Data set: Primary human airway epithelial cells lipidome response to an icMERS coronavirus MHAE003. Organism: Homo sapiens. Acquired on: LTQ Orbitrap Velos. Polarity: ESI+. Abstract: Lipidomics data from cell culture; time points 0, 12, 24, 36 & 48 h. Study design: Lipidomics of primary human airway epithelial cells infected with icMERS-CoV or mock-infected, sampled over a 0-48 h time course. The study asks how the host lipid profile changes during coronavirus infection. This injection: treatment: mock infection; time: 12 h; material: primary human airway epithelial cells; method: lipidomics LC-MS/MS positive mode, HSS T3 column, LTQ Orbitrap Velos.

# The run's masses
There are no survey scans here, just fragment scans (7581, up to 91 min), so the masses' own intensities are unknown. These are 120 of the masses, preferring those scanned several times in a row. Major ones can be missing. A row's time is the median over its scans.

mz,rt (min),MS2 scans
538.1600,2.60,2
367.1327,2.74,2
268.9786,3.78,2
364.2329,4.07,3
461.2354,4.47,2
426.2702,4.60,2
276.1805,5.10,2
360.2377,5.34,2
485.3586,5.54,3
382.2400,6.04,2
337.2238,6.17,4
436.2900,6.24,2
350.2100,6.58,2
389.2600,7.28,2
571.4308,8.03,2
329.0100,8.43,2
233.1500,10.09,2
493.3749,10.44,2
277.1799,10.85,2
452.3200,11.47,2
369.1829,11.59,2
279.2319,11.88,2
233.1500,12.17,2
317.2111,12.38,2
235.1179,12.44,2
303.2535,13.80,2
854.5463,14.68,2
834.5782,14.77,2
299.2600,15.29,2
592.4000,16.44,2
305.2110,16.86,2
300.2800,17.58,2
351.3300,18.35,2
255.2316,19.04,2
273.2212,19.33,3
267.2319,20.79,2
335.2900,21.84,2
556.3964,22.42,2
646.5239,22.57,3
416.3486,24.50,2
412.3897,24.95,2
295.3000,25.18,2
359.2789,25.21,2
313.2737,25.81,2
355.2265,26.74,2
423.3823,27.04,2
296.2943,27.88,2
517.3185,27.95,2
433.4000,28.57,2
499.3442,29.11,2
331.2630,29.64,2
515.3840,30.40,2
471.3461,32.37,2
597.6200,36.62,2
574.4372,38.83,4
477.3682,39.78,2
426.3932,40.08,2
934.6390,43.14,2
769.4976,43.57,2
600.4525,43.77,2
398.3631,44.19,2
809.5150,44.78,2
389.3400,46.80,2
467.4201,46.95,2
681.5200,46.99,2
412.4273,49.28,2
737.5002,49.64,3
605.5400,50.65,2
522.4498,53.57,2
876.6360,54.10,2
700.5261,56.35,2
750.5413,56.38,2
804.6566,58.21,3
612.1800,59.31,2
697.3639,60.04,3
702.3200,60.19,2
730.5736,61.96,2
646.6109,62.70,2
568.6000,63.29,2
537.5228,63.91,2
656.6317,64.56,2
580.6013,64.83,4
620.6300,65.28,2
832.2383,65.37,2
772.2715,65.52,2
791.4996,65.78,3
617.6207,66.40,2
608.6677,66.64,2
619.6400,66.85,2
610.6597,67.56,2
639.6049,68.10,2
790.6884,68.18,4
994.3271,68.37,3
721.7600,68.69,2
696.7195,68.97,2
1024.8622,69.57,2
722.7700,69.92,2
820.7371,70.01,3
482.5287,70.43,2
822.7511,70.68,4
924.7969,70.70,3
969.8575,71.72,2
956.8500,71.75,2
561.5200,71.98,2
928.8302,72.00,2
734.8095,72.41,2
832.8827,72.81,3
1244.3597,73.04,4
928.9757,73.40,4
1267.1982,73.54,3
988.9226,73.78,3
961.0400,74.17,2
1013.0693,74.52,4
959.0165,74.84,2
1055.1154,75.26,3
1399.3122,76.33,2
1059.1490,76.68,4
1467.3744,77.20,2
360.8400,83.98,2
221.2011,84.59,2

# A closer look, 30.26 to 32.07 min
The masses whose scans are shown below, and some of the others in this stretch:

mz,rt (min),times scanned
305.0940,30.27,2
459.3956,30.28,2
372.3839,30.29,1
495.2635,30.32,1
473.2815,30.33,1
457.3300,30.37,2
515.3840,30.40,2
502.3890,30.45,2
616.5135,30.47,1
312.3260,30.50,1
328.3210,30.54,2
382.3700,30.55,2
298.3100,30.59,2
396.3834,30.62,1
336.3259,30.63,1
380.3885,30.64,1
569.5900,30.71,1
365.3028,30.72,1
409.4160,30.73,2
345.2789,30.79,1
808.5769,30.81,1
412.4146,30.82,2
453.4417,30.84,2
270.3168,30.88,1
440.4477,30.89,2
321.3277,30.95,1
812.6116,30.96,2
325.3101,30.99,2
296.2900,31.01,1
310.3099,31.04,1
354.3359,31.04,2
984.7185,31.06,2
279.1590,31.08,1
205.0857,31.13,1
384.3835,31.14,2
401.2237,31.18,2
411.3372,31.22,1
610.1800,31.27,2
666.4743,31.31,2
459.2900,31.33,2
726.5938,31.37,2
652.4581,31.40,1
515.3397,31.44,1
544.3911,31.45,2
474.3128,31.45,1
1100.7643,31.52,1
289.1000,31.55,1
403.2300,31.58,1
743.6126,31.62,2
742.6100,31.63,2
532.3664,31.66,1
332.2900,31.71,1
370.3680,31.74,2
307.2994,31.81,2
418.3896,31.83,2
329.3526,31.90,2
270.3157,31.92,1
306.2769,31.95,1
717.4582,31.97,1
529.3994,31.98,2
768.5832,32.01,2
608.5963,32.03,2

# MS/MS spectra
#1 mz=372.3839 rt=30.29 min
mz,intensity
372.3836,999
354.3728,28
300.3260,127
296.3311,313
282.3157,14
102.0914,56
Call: Likely formula C23H49NO2 ([M+H]+, ion C23H50NO2+). Estimated probability 0.72.
Assigned peaks:
- 102.0914 C5H12NO+
- 282.3157 C19H40N+ loss of C4H10O2
- 296.3311 C20H42N+ loss of C3H8O2
- 300.3260 C19H42NO+ loss of C4H8O
- 354.3728 C23H48NO+ loss of H2O
- 372.3836 C23H50NO2+ (precursor)

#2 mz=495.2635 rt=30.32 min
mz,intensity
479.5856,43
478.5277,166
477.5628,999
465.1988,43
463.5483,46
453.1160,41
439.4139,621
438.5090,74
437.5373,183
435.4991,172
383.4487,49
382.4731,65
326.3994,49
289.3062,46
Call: The ion is C28H41NaO4P+. This ion alone may not settle the call.

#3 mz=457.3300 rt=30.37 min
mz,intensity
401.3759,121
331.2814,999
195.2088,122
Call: Tentative composition C29H45O4+. A better scan would help confirm this.

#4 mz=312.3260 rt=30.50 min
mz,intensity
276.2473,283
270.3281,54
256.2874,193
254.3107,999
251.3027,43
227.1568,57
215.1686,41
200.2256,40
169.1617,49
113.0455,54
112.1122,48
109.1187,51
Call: Tentative composition C20H42NO+. A better scan would help confirm this. Much of the strong signal is not assigned to this ion.

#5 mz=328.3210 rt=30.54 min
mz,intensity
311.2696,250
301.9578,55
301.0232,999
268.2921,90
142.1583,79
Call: The ion is C20H42NO2+. Much of the strong signal is not assigned to this ion.

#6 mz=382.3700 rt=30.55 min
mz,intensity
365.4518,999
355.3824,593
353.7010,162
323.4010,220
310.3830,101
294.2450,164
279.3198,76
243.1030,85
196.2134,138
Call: The ion is C24H48NO2+. A better scan would help confirm this. Much of the strong signal is not assigned to this ion.

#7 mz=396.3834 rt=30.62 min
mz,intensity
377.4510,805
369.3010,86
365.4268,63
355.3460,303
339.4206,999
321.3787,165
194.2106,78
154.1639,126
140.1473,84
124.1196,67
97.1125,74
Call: Tentative composition C25H50NO2+. A better scan would help confirm this.

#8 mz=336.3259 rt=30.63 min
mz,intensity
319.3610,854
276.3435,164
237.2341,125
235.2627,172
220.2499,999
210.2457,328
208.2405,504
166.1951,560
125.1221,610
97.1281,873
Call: Tentative composition C22H42NO+. A better scan would help confirm this. Much of the strong signal is not assigned to this ion.

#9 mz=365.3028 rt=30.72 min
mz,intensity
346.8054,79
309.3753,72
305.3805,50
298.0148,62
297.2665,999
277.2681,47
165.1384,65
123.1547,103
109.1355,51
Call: Tentative composition C23H41O3+. A better scan would help confirm this. Much of the strong signal is not assigned to this ion.

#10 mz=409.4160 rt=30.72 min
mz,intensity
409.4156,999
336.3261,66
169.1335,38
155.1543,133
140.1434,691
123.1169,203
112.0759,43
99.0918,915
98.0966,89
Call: By mass alone: 155.1543 C9H19N2+, 140.1434 C9H18N+, 123.1169 C9H15+, 99.0918 C5H11N2+, 98.0966 C6H12N+. Tentative formulas, best first: C26H53N2O+ 0.24. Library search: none.

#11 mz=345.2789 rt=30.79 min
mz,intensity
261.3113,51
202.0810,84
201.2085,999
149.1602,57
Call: Tentative composition C23H37O2+. A better scan would help confirm this. Much of the strong signal is not assigned to this ion.

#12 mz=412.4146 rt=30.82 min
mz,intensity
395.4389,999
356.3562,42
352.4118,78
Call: Tentative composition C26H54NO2+. Much of the strong signal is not assigned to this ion.

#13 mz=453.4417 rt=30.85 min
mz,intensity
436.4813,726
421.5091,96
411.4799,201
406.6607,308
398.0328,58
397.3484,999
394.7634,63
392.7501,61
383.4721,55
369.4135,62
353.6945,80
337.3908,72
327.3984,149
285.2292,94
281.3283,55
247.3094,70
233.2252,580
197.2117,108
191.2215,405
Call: Tentative composition C28H57N2O2+. This ion alone may not settle the call. Much of the strong signal is not assigned to this ion.

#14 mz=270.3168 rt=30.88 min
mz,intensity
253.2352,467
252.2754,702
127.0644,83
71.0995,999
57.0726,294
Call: Tentative composition C18H40N+. A better scan would help confirm this. Much of the strong signal is not assigned to this ion.

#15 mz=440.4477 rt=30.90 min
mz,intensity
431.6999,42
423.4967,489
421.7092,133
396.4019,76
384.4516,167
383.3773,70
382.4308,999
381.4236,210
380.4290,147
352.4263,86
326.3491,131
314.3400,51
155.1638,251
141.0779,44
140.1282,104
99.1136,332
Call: Tentative composition C28H58NO2+. A better scan would help confirm this. Much of the strong signal is not assigned to this ion.

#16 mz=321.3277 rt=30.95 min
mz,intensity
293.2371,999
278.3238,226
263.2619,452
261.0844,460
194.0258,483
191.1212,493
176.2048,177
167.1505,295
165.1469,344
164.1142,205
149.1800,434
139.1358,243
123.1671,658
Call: Tentative composition C21H41N2+. A better scan would help confirm this. Much of the strong signal is not assigned to this ion.

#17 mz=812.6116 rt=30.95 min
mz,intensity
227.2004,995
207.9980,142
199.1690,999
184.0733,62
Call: Likely CCCCCCCCCCCC(=O)OCCOCCOCCOCCOCCOCCOCCOCCOCCOCCOC(=O)CCCCCCCCC or a close isomer (C42H82O13, [M+NH4]+). Estimated probability 0.76.
Assigned peaks:
- 199.1690 C12H23O2+
- 227.2004 C14H27O2+

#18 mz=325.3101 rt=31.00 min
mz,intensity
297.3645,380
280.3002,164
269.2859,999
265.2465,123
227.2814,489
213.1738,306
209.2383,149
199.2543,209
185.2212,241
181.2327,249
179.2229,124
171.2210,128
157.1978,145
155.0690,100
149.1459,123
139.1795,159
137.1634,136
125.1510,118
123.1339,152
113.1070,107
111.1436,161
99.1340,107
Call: Tentative composition C21H41O2+. Much of the strong signal is not assigned to this ion.

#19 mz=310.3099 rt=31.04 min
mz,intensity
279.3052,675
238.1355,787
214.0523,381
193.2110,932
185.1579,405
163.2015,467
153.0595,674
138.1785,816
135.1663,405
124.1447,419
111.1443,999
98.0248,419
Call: Tentative composition C20H40NO+. Much of the strong signal is not assigned to this ion.

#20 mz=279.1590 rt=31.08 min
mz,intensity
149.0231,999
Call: Tentatively Dibutyl phthalate, CCCCOC(=O)c1ccccc1C(=O)OCCCC or a related isomer (C16H22O4, [M+H]+). Estimated probability 0.52. Likely class: Benzene and substituted derivatives.
Assigned peaks:
- 149.0231 C8H5O3+

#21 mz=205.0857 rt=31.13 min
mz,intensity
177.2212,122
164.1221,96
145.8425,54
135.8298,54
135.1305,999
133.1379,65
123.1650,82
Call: Tentative composition C12H13O3+. A better scan would help confirm this. Much of the strong signal is not assigned to this ion.

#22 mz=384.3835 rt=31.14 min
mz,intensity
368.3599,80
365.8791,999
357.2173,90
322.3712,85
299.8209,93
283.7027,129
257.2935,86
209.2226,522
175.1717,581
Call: Tentative composition C24H50NO2+. Much of the strong signal is not assigned to this ion.

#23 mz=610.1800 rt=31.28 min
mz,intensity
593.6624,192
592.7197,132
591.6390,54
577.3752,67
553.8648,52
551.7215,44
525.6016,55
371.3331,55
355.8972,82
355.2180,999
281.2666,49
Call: Reads as siloxane background ion. A better scan would help confirm this. Estimated probability 0.92.

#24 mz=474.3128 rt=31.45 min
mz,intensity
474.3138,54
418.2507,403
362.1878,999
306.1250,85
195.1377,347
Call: Precursor loses C4H8 to 418.2507. Tentative formulas, best first: C28H45NO3P+ 0.15. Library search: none.

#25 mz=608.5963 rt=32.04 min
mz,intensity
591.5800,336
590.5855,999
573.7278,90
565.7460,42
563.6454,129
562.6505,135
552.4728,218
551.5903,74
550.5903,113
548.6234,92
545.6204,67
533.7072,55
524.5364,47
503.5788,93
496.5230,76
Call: The ion is C39H78NO3+. Estimated probability 0.92.
Assigned peaks:
- 550.5903 C37H76NO+ loss of C2H2O2
- 590.5855 C39H76NO2+ loss of H2O

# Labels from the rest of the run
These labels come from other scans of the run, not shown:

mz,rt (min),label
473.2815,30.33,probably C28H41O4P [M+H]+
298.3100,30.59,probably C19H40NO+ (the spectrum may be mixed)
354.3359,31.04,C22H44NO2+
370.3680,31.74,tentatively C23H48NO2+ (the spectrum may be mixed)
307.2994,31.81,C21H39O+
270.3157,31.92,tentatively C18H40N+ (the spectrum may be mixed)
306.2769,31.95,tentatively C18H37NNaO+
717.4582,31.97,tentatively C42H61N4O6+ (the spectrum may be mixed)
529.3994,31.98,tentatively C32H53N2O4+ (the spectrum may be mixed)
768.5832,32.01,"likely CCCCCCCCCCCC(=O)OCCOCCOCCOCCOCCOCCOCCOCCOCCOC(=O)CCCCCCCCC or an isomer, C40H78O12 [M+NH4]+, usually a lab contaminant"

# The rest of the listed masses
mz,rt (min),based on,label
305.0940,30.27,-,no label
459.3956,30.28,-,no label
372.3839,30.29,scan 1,probably C23H49NO2 [M+H]+
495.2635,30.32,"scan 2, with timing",probably [M+Na]+ of the molecule that gives 473.2815 (C28H41O4P)
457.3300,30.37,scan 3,tentatively C29H45O4+
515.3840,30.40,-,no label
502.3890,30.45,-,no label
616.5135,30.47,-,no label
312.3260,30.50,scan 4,tentatively C20H42NO+ (the spectrum may be mixed)
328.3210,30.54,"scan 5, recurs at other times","probably C20H42NO2+ (the spectrum may be mixed) (perhaps background, or a peak's tail)"
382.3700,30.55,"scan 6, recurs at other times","probably C24H48NO2+ (the spectrum may be mixed) (perhaps background, or a peak's tail)"
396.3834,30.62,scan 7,tentatively C25H50NO2+
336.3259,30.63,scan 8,tentatively C22H42NO+ (the spectrum may be mixed)
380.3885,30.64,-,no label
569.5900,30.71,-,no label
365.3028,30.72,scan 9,tentatively C23H41O3+ (the spectrum may be mixed)
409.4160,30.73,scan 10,no label
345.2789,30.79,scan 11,tentatively C23H37O2+ (the spectrum may be mixed)
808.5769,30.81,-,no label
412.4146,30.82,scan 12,tentatively C26H54NO2+ (the spectrum may be mixed)
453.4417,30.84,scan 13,tentatively C28H57N2O2+ (the spectrum may be mixed)
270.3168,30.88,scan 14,tentatively C18H40N+ (the spectrum may be mixed)
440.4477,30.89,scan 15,tentatively C28H58NO2+ (the spectrum may be mixed)
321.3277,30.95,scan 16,tentatively C21H41N2+ (the spectrum may be mixed)
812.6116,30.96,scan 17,"likely CCCCCCCCCCCC(=O)OCCOCCOCCOCCOCCOCCOCCOCCOCCOCCOC(=O)CCCCCCCCC or an isomer, C42H82O13 [M+NH4]+, usually a lab contaminant"
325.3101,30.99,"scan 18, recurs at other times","tentatively C21H41O2+ (the spectrum may be mixed) (perhaps background, or a peak's tail)"
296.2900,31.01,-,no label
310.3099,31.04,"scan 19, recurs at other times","tentatively C20H40NO+ (the spectrum may be mixed) (perhaps background, or a peak's tail)"
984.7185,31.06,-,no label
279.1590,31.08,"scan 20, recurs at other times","tentatively Dibutyl phthalate or an isomer, C16H22O4 [M+H]+, usually a lab contaminant (perhaps background, or a peak's tail)"
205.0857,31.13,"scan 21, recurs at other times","tentatively C12H13O3+ (the spectrum may be mixed) (perhaps background, or a peak's tail)"
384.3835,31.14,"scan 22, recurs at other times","tentatively C24H50NO2+ (the spectrum may be mixed) (perhaps background, or a peak's tail)"
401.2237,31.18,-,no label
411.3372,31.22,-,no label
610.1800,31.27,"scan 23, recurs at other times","probably a siloxane background ion (perhaps background, or a peak's tail)"
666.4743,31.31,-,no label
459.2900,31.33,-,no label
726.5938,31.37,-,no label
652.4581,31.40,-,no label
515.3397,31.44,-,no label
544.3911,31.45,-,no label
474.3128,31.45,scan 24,no label
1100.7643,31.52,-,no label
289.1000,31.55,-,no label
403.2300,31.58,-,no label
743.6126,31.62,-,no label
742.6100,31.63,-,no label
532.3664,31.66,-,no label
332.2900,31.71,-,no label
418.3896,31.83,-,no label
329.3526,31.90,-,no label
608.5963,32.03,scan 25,C39H78NO3+

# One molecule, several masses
- At 30.33 min, 2 masses probably come from one molecule, C28H41O4P: 473.2815 [M+H]+ and 495.2635 [M+Na]+.